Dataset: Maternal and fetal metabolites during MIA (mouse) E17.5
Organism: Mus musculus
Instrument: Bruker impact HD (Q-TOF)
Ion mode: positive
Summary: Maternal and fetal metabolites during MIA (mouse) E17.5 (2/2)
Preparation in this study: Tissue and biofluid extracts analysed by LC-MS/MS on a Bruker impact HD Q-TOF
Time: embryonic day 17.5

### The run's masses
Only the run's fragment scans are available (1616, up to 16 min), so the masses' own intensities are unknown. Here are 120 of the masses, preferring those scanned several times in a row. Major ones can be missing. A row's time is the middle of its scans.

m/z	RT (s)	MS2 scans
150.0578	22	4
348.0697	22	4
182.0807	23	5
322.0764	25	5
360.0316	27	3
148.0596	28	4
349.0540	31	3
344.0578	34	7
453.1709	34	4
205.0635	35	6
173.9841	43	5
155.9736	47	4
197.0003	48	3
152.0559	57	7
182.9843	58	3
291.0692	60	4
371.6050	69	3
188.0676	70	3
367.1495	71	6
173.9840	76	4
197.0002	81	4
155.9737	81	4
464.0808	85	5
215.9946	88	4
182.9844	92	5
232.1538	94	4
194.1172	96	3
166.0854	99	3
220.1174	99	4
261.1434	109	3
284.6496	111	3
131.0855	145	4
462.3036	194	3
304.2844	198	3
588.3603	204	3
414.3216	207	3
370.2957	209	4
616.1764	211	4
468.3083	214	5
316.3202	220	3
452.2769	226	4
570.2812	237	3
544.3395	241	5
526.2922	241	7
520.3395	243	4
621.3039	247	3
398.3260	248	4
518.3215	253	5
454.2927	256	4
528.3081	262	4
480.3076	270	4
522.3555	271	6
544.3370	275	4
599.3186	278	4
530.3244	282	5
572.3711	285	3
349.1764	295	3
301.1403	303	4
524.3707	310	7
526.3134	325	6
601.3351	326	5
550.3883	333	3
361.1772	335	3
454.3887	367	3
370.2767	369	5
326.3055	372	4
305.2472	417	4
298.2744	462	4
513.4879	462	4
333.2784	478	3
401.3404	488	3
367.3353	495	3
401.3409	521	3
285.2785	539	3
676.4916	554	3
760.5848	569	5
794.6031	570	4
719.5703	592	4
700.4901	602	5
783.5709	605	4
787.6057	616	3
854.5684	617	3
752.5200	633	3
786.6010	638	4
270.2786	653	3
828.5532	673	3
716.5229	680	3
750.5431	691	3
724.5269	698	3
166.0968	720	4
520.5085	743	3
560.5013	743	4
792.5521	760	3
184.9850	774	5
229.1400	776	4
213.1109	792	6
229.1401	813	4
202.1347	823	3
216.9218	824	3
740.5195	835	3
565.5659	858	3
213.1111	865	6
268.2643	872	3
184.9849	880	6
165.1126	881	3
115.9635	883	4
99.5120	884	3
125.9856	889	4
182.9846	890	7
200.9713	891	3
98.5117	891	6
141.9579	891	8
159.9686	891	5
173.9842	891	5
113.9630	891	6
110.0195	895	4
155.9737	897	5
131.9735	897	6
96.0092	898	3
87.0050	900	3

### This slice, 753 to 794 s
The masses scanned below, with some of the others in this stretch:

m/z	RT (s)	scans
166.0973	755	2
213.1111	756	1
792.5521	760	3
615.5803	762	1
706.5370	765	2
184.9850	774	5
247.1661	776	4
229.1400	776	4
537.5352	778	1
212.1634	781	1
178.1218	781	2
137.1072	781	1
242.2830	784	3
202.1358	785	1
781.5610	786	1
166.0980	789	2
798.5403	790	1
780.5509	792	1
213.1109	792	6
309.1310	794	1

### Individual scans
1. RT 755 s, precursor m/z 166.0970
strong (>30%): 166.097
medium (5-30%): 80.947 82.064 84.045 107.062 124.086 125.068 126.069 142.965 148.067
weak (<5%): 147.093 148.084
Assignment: C8H12N3O+; most likely C8H11N3O as [M+H]+. No structure assigned.

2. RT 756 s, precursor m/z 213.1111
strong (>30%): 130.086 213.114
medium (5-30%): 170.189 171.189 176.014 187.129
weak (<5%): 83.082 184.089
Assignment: Formula: undetermined. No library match.

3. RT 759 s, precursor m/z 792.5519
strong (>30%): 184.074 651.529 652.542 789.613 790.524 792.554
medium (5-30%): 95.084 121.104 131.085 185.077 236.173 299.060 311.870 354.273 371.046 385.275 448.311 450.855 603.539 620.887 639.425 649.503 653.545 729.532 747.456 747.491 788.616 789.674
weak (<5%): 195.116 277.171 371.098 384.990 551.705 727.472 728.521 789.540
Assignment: Composition C45H79NO8P+; not identified further.

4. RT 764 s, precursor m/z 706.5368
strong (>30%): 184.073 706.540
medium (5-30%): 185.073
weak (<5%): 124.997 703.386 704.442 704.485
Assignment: Lipid: PC 30:0 (C38H76NO8P, [M+H]+).
Peaks: 184.073 C5H15NO4P+; 706.540 precursor

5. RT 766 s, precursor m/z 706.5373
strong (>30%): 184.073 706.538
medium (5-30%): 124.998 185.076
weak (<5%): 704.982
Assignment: [M+H]+ of PC 30:0, C38H76NO8P (rule-based lipid annotation).
Peaks: 184.073 C5H15NO4P+; 706.538 precursor

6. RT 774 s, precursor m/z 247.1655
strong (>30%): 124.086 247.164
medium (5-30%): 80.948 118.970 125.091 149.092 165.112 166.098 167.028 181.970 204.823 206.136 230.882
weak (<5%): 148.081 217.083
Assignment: The ion at 124.086 would be the monomer if this is a proton-bound dimer. Fragments with one fitting formula: 149.092 C5H13N2O3+, 124.086 C6H10N3+. Formula: undetermined. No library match.

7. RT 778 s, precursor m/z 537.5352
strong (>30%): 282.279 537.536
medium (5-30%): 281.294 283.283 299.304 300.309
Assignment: Tentatively N-[2-(hexadecanoylamino)ethyl]hexadecanamide, CCCCCCCCCCCCCCCC(=O)NCCNC(=O)CCCCCCCCCCCCCCC or a related isomer (C34H68N2O2, [M+H]+). Estimated probability 0.51. Likely class: Fatty Acyls.
Peaks: 281.294 C18H37N2+; 282.279 C18H36NO+; 299.304 C18H39N2O+; 537.536 precursor
Ranked candidates for C34H68N2O2 [M+H]+: 0.40 N-[2-(hexadecanoylamino)ethyl]hexadecanamide, CCCCCCCCCCCCCCCC(=O)NCCNC(=O)CCCCCCCCCCCCCCC; 0.60 other

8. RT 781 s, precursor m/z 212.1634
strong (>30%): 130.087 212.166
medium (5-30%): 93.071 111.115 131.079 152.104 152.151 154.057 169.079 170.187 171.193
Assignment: Composition C12H22NO2+; not identified further. This scan alone may not settle the call.

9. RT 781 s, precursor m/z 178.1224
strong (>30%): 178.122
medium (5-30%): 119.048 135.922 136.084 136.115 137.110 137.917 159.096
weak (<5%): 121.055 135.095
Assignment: Best ion formula, uncertain: C11H16NO+.

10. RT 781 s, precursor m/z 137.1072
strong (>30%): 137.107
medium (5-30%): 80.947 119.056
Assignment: Composition C8H13N2+; not identified further. This scan alone may not settle the call.

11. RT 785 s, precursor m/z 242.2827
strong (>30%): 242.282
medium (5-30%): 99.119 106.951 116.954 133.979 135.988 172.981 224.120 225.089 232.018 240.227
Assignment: Best ion formula, uncertain: C16H36N+. This scan alone may not settle the call.

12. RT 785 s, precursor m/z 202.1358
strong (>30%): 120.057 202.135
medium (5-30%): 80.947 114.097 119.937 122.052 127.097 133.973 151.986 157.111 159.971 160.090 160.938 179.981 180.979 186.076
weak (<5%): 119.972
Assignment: Precursor loses C3H6 to 160.090. Formula: undetermined. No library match.

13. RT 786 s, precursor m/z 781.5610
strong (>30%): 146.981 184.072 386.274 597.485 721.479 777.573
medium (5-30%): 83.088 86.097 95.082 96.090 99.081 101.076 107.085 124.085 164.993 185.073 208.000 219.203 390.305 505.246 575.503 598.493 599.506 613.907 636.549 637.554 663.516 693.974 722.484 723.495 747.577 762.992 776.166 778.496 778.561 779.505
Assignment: Fragments with one fitting formula: 107.085 C8H11+, 86.097 C5H12N+. Formula: undetermined. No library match.

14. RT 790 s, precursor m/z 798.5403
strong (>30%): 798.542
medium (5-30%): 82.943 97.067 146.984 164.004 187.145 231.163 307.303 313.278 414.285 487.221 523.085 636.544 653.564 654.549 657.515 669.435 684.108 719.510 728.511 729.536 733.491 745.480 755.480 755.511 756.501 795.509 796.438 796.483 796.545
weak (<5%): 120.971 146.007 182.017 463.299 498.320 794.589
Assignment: Best ion formula, uncertain: C45H78NNaO7P+. This ion alone may not settle the call.

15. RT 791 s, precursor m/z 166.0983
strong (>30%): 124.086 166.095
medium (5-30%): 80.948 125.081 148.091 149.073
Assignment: Precursor loses C2H2O to 124.086. Fragments with one fitting formula: 124.086 C6H10N3+. Formula: undetermined. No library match.

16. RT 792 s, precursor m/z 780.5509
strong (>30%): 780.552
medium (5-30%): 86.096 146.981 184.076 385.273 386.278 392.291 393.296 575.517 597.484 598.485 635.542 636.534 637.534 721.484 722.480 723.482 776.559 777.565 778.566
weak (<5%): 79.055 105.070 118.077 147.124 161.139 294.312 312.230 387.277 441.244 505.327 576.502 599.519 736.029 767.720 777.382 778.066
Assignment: Best ion formula, uncertain: C42H80NNaO8P+. Estimated probability 0.88. Likely class: Glycerophospholipids.
Peaks: 79.055 C6H7+; 86.096 C5H12N+; 105.070 C8H9+; 146.981 C2H5NaO4P+; 312.230 C21H30NO+; 385.273 C25H37O3+; 386.278 C19H42NNaO3P+; 393.296 C22H42NaO4+; 505.327 C26H50O7P+; 723.482 C38H71NNaO8P+•; 780.552 precursor

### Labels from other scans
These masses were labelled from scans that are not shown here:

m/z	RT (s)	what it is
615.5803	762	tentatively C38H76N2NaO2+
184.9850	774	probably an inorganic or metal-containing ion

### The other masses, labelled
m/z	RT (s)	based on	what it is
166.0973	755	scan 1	probably C8H11N3O [M+H]+
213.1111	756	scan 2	unlabelled
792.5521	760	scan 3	probably C45H79NO8P+
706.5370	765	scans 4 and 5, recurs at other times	PC 30:0, C38H76NO8P [M+H]+ (perhaps background, or a peak's tail)
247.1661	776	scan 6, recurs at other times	unlabelled (perhaps background, or a peak's tail)
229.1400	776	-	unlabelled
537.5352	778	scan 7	tentatively N-[2-(hexadecanoylamino)ethyl]hexadecanamide or an isomer, C34H68N2O2 [M+H]+, usually a lab contaminant
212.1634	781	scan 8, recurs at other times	probably C12H22NO2+ (perhaps background, or a peak's tail)
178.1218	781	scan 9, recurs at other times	tentatively C11H16NO+ (perhaps background, or a peak's tail)
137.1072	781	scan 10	probably C8H13N2+
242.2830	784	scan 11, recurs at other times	tentatively C16H36N+ (perhaps background, or a peak's tail)
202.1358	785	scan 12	unlabelled
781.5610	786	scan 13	unlabelled
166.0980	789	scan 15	unlabelled
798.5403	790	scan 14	tentatively C45H78NNaO7P+
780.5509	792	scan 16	tentatively C42H80NNaO8P+
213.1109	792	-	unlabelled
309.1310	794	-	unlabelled